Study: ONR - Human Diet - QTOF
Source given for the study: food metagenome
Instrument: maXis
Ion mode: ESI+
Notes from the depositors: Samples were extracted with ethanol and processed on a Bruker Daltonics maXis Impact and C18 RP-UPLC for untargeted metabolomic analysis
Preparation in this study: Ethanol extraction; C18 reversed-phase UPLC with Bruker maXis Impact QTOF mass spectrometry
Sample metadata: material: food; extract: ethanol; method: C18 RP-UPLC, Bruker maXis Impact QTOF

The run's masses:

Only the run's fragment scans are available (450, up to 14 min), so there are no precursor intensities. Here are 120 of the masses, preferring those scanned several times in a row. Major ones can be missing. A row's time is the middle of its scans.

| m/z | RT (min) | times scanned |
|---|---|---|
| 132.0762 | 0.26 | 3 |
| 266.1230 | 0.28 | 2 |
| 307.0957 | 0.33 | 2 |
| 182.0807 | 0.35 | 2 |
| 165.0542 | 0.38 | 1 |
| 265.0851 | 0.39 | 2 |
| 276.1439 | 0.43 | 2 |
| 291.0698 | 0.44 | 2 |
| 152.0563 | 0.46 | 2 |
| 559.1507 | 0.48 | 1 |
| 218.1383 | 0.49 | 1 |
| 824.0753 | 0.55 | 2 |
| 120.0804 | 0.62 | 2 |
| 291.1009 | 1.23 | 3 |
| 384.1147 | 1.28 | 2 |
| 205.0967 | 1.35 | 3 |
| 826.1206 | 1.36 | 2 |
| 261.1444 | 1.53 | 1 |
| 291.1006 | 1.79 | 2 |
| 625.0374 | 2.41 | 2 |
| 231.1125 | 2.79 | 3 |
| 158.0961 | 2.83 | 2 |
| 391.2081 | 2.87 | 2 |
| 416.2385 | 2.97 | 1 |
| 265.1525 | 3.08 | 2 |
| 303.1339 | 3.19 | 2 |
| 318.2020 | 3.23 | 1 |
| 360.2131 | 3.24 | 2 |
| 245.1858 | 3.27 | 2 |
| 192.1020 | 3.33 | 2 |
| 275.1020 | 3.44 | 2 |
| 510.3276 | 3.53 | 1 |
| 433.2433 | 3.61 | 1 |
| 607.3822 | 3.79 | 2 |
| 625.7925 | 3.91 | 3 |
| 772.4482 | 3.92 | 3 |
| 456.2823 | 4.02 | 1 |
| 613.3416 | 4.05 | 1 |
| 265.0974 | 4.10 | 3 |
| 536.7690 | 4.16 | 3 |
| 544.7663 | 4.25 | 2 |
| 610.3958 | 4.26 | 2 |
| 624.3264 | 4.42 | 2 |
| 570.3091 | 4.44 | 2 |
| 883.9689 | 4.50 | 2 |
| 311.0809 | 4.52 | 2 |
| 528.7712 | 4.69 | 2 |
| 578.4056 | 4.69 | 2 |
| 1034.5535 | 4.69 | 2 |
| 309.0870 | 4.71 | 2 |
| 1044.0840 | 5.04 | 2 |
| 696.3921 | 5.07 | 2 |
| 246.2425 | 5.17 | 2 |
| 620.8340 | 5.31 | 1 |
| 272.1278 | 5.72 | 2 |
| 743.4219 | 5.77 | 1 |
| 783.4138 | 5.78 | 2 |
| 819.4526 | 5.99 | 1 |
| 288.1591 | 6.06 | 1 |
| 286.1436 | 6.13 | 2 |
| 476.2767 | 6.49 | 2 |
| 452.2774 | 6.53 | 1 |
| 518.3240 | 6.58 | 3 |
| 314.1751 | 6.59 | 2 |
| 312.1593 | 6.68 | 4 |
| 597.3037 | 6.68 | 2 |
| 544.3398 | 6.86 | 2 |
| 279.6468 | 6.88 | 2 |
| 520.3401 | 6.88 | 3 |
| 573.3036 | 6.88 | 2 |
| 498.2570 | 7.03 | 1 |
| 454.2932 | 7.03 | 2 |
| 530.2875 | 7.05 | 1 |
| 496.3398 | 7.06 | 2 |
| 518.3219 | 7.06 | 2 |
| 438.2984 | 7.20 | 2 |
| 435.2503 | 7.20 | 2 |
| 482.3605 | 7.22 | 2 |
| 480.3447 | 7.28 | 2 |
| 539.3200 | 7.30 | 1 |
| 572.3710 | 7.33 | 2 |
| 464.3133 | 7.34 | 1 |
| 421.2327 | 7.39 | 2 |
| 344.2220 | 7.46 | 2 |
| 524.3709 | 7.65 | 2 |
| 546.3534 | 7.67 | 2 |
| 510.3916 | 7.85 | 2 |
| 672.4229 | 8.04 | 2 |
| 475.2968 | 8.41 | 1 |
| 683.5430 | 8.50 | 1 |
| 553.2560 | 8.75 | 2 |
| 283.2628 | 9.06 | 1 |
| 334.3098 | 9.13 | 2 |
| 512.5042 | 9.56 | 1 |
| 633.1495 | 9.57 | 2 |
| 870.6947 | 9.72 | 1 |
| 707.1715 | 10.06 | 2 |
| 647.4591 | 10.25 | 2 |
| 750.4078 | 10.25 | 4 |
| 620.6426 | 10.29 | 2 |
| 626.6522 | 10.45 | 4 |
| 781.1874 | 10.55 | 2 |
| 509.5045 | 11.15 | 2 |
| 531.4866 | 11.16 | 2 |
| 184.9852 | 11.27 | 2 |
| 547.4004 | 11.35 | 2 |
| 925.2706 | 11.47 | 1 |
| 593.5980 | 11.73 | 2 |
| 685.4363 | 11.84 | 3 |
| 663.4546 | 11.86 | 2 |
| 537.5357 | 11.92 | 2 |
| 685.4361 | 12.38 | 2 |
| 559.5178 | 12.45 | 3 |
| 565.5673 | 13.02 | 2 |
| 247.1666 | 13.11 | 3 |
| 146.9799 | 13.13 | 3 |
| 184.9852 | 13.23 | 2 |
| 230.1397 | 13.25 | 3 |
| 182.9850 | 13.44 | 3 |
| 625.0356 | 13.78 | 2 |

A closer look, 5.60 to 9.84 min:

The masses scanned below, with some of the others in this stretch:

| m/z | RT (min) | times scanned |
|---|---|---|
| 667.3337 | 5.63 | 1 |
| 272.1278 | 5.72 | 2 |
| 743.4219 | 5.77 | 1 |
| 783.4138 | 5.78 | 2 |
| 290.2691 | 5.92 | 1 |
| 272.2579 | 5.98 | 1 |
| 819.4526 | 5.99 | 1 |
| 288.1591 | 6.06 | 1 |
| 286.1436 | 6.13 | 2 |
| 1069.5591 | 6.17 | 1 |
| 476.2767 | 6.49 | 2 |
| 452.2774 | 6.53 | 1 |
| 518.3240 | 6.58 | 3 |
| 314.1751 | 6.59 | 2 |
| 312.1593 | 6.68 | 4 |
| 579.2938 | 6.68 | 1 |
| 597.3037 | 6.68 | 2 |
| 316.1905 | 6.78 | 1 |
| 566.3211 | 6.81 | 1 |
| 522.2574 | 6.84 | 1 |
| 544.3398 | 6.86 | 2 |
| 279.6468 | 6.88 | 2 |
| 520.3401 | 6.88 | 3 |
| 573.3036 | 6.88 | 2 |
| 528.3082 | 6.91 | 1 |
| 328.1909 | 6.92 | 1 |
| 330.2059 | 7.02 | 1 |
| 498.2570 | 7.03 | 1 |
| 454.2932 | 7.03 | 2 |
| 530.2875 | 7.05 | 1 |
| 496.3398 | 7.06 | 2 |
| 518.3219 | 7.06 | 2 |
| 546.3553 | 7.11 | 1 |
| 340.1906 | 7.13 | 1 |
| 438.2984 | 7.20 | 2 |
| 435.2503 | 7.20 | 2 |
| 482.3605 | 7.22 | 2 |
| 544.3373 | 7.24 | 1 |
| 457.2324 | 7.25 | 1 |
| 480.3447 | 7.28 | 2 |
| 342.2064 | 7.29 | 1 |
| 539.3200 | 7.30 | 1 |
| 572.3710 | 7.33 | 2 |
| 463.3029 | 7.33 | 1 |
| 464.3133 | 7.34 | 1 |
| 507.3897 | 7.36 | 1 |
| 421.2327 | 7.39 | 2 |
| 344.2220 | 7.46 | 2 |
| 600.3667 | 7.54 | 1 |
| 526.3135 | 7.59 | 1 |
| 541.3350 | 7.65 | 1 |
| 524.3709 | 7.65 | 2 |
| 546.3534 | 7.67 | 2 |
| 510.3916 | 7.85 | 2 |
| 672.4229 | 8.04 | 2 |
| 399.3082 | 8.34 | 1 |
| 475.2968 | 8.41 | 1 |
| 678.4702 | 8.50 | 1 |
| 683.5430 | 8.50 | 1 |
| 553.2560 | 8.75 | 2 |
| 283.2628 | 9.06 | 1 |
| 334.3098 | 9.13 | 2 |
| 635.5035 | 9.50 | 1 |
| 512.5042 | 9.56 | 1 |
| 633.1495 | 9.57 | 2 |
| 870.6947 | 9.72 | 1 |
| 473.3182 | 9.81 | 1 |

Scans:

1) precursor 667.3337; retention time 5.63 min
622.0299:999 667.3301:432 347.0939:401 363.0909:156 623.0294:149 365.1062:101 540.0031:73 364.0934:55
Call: Ion C32H52NaO13+, likely [M+Na]+ of C32H52O13; structure open. Much of the strong signal is not assigned to this ion.

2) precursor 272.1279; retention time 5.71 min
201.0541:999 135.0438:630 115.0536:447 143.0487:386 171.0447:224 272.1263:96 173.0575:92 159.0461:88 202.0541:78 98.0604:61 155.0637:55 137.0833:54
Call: [M+H]+, C16H17NO3, C1CCN(C(=O)C=CC=Cc2ccc3c(c2)OCO3)C1, Piperyline [level 2] No standard was run, so an isomer is possible.

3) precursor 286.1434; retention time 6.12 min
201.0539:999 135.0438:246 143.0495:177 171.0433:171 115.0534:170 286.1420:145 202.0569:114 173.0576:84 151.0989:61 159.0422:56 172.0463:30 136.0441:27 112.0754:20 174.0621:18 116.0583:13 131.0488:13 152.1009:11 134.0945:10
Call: Level 2: Piperine | C17H19NO3 | [M+H]+ | O=C(C=CC=Cc1ccc2c(c1)OCO2)N1CCCCC1

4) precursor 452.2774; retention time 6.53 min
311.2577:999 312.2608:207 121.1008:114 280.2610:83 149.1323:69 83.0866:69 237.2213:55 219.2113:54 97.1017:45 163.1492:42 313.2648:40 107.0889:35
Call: Fragments are those of a lysophosphatidylethanolamine. Mass fits LPE 16:1, C21H42NO7P, as [M+H]+. The chain is known only by its carbons and double bonds.

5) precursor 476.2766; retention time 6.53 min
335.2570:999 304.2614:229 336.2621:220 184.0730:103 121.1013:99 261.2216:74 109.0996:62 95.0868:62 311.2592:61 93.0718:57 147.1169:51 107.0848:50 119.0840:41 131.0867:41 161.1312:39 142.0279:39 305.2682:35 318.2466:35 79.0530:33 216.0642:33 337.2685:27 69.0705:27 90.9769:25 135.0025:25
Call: The ion is C23H43NO7P+. (p = 1.00) Class: Glycerophospholipids.

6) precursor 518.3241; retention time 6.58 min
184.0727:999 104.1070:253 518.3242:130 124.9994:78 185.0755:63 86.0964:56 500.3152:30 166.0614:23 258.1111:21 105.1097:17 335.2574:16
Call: Level 3: LPC 18:3 | C26H48NO7P | [M+H]+. The chain is known only by its carbons and double bonds.

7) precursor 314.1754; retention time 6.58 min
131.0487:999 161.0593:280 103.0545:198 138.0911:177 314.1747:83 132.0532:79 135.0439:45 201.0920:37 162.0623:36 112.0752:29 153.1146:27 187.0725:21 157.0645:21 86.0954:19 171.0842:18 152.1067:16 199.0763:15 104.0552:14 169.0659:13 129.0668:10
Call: The ion is C19H24NO3+. (p = 1.00) Class: Benzodioxoles.

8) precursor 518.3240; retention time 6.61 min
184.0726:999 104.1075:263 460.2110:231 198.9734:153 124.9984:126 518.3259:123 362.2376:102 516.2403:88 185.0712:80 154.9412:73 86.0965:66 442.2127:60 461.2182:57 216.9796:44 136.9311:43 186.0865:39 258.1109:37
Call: Lipid: LPC 18:3 (C26H48NO7P, [M+H]+).

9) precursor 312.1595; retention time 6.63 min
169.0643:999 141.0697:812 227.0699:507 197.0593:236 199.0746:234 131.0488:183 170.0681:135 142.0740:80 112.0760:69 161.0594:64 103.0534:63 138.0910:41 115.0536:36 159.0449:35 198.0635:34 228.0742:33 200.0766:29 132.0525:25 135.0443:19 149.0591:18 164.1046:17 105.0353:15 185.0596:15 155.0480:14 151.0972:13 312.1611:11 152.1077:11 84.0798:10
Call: The ion is C19H22NO3+. (p = 1.00) Class: Benzodioxoles.

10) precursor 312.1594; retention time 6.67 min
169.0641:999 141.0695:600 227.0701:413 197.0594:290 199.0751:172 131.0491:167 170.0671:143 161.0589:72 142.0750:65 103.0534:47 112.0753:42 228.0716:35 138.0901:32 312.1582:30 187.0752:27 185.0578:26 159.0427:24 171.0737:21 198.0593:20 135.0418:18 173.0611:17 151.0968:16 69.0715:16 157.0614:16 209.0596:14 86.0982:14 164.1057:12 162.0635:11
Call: The ion is C19H22NO3+. (p = 1.00)

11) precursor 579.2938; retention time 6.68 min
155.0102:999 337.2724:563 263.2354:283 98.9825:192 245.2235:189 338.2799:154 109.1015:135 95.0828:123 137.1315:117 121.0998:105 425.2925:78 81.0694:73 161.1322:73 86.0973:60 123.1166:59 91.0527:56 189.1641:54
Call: Tentative composition C27H48O11P+. (p = 0.80)

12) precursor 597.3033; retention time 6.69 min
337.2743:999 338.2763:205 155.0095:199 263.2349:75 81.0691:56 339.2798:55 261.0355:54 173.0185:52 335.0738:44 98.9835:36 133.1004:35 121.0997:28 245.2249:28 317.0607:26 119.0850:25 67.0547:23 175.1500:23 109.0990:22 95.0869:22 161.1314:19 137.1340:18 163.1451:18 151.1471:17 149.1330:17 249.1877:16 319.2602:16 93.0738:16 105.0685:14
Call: A weak lead: LPI 18:2, C27H49O12P, [M+H]+. (p = 0.66)

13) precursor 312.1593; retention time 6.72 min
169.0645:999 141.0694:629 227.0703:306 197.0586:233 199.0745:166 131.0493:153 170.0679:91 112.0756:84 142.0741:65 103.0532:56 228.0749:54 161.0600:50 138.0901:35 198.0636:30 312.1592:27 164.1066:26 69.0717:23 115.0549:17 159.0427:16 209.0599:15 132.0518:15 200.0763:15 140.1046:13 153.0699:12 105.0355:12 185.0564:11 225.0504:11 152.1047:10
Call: The ion is C19H22NO3+. (p = 1.00) Class: Benzodioxoles.

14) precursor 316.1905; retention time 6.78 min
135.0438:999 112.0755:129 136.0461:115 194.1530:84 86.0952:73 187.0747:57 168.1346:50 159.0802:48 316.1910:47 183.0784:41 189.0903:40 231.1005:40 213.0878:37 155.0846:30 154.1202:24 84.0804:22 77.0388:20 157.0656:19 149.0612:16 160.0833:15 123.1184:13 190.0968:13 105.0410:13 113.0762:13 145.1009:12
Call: Formula C19H25NO3, ion [M+H]+. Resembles piperettine (O=C(CCCCC=Cc1ccc2c(c1)OCO2)N1CCCCC1) but not peak for peak; possibly an isomer.

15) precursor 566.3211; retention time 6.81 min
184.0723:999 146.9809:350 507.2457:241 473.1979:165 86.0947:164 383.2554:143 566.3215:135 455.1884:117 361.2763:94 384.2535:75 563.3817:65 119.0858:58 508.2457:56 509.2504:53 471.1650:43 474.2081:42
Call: The ion is C28H50NNaO7P+. (p = 1.00) Class: Glycerophospholipids.

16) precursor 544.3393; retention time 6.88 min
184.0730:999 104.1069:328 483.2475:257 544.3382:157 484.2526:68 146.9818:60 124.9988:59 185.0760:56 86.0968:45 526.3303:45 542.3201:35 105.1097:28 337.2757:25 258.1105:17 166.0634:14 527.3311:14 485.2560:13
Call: Likely the lipid LPC 20:4 (C28H50NO7P, [M+H]+). (p = 0.73)

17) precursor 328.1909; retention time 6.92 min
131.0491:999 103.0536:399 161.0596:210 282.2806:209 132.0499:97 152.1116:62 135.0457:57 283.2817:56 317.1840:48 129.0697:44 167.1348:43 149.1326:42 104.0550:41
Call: The ion is C20H26NO3+. (p = 1.00)

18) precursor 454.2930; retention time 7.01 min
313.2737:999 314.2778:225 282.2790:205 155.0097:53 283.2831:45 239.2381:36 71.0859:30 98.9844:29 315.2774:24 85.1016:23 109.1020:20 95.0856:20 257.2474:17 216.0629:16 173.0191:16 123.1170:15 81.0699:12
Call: Lipid: LPE 16:0 (C21H44NO7P, [M+H]+). Branching and the place of the chain on the backbone are not determined.

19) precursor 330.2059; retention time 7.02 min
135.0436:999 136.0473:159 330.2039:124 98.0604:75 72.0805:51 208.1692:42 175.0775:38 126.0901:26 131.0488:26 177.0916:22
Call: The ion is C20H28NO3+. (p = 1.00) Class: Benzodioxoles.

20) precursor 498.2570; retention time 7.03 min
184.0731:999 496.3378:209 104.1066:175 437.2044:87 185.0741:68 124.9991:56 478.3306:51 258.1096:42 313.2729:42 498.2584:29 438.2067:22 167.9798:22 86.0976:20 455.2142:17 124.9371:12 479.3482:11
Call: Elutes with scan 18, and together they fit one molecule, C21H44NO7P, as [M+H]+ there and [M+2Na-H]+ here. Going by this scan only: Tentative formulas, best first: C25H37N3NaO6+ 0.18. Small ions: 104.1066 C5H14NO+. Often a marker: 104.1066 (choline); isomers are possible.

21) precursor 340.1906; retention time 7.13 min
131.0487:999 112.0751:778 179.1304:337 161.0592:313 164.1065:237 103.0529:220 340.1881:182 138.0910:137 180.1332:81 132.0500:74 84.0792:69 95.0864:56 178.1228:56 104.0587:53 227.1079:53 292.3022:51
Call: The ion is C21H26NO3+. (p = 0.99)

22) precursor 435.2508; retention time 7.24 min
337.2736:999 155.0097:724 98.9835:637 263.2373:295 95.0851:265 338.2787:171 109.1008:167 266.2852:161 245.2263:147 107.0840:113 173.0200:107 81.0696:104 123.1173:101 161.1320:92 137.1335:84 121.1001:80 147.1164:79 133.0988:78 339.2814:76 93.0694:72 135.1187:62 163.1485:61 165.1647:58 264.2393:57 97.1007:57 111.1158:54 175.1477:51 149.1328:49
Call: Ion C21H40O7P+, likely [M+H]+ of C21H39O7P; structure open. (p = 0.92)

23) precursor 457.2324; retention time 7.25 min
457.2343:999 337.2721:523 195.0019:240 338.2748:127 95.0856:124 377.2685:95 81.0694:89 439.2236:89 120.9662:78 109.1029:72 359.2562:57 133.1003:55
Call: Elutes with scan 22, and together they fit one molecule, C21H39O7P, as [M+H]+ there and [M+Na]+ here. A weak lead: LPA 18:2, C21H39O7P, [M+Na]+. (p = 0.53)

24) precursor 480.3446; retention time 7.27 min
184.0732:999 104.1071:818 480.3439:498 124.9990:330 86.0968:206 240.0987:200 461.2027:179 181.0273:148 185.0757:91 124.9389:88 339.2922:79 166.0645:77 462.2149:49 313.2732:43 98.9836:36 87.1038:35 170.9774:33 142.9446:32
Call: Ion C24H51NO6P+, likely [M+H]+ of C24H50NO6P; structure open. (p = 0.97) Class: Glycerophospholipids.

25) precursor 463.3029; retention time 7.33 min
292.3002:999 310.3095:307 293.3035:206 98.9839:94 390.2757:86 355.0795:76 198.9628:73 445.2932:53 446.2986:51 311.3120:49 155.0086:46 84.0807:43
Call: No annotation.

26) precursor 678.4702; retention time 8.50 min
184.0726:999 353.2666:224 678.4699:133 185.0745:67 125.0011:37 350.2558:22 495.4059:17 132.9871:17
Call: Ion C35H69NO9P+, likely [M+H]+ of C35H68NO9P; structure open. (p = 0.95) Class: Glycerophospholipids.

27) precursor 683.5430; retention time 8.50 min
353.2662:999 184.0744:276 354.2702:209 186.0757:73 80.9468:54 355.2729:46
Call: The ion is C38H76NaO8+. (p = 0.95)

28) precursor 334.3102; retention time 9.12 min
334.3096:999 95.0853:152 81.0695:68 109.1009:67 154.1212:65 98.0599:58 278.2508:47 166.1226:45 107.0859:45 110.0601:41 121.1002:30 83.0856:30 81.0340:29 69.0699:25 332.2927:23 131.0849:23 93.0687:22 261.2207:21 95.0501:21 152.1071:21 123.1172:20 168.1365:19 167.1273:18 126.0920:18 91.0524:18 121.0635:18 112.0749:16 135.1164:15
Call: The ion is C22H40NO+. (p = 1.00)

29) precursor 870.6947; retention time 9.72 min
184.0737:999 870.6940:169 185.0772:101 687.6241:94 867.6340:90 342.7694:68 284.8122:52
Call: PC 42:2, C50H96NO8P, [M+H]+; phosphatidylcholine by its class-specific fragments. Sum composition; the individual chains are not resolved.

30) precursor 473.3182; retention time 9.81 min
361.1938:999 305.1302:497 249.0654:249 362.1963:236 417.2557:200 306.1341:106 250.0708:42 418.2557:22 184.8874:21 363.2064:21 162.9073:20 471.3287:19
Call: Ion C29H46O3P+, likely [M+H]+ of C29H45O3P; structure open. (p = 0.94).
Ranked candidates for C29H45O3P [M+H]+: CC(C)(C)c1ccc(OP(C)(=O)Oc2ccc(C(C)(C)C)cc2C(C)(C)C)c(C(C)(C)C)c1 25%; bis(2,4-ditert-butylphenyl) methyl phosphite, COP(Oc1ccc(C(C)(C)C)cc1C(C)(C)C)Oc1ccc(C(C)(C)C)cc1C(C)(C)C 14%; Cc1cc(C(C)(C)C)c(OP(O)Oc2ccc(C(C)(C)C)cc2C(C)(C)C)c(C(C)(C)C)c1 11%; something else 50%

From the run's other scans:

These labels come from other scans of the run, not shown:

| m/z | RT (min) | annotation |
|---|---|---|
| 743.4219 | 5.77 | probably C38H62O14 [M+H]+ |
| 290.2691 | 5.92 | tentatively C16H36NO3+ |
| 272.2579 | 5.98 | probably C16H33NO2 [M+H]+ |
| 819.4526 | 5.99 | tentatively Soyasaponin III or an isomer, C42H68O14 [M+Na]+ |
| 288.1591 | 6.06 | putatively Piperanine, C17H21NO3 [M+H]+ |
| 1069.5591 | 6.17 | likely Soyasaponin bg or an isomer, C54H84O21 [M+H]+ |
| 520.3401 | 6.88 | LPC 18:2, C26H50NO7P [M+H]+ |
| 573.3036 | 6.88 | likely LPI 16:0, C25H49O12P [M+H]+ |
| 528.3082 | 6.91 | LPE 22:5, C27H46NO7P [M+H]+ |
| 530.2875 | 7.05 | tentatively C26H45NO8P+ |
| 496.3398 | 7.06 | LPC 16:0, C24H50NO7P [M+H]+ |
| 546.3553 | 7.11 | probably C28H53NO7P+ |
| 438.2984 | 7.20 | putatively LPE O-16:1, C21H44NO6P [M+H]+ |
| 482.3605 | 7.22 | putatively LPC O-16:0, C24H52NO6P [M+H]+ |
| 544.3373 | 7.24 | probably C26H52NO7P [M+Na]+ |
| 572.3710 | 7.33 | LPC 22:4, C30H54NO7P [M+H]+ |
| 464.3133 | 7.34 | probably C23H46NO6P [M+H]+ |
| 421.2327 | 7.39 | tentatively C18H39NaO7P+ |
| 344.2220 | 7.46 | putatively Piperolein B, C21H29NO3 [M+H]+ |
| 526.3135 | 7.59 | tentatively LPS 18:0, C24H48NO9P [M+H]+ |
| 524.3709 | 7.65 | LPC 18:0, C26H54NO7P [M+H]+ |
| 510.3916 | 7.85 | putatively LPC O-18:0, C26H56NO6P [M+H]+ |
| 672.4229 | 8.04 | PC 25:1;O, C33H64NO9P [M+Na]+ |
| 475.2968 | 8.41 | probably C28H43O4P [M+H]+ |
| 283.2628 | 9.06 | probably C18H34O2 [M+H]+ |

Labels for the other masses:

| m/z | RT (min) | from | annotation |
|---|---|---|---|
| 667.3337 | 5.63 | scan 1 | probably C32H52O13 [M+Na]+ (the spectrum may be mixed) |
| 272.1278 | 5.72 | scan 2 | putatively Piperyline, C16H17NO3 [M+H]+ |
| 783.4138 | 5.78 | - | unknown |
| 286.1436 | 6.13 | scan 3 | putatively Piperine, C17H19NO3 [M+H]+ |
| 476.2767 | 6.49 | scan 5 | C23H43NO7P+ |
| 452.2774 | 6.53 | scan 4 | LPE 16:1, C21H42NO7P [M+H]+ |
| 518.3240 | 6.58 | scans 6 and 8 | LPC 18:3, C26H48NO7P [M+H]+ |
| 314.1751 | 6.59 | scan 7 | C19H24NO3+ |
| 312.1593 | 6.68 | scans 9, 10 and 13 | C19H22NO3+ |
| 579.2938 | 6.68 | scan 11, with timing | probably [M+H-H2O]+ of the molecule that gives 597.3037 (tentatively LPI 18:2) |
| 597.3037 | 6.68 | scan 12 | tentatively LPI 18:2, C27H49O12P [M+H]+ |
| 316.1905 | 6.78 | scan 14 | tentatively piperettine or an isomer, C19H25NO3 [M+H]+ |
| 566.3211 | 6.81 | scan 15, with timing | probably [M+Na]+ of the molecule that gives 544.3398 (likely LPC 20:4) |
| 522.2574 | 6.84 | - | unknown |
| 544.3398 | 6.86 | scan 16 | likely LPC 20:4, C28H50NO7P [M+H]+ |
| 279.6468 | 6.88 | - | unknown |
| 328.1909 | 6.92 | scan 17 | C20H26NO3+ |
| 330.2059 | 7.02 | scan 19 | C20H28NO3+ |
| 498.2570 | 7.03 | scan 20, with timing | probably [M+2Na-H]+ of the molecule that gives 454.2932 (LPE 16:0) |
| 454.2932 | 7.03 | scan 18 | LPE 16:0, C21H44NO7P [M+H]+ |
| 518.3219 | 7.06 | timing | probably [M+Na]+ of the molecule that gives 496.3398 (LPC 16:0) |
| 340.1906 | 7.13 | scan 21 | C21H26NO3+ |
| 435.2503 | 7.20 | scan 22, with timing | probably [M+H]+ of the molecule that gives 457.2324 (tentatively LPA 18:2) |
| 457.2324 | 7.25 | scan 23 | tentatively LPA 18:2, C21H39O7P [M+Na]+ |
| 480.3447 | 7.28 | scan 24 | probably C24H50NO6P [M+H]+ |
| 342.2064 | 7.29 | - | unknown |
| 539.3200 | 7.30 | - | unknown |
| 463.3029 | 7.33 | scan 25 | unknown |
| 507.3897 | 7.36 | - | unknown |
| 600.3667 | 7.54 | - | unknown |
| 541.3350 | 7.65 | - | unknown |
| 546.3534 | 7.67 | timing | probably [M+Na]+ of the molecule that gives 524.3709 (LPC 18:0) |
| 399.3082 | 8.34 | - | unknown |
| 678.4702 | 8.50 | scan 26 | probably C35H68NO9P [M+H]+ |
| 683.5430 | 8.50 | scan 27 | C38H76NaO8+ |
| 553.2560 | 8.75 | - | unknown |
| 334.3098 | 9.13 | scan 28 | C22H40NO+ |
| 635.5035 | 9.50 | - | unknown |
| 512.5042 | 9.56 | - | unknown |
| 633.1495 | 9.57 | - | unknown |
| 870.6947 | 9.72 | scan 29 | PC 42:2, C50H96NO8P [M+H]+ |
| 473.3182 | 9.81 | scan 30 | probably C29H45O3P [M+H]+ |

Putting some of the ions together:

- At 6.68 min, 2 masses probably come from one molecule, tentatively LPI 18:2 (C27H49O12P): 597.3037 [M+H]+ and 579.2938 [M+H-H2O]+.
- At 6.86 min, 2 masses probably come from one molecule, likely LPC 20:4 (C28H50NO7P): 544.3398 [M+H]+ and 566.3211 [M+Na]+.
- At 7.03 min, 2 masses probably come from one molecule, LPE 16:0 (C21H44NO7P): 454.2932 [M+H]+ and 498.2570 [M+2Na-H]+.
- At 7.06 min, 2 masses probably come from one molecule, LPC 16:0 (C24H50NO7P): 496.3398 [M+H]+ and 518.3219 [M+Na]+.
- At 7.25 min, 2 masses probably come from one molecule, tentatively LPA 18:2 (C21H39O7P): 457.2324 [M+Na]+ and 435.2503 [M+H]+.
- At 7.65 min, 2 masses probably come from one molecule, LPC 18:0 (C26H54NO7P): 524.3709 [M+H]+ and 546.3534 [M+Na]+.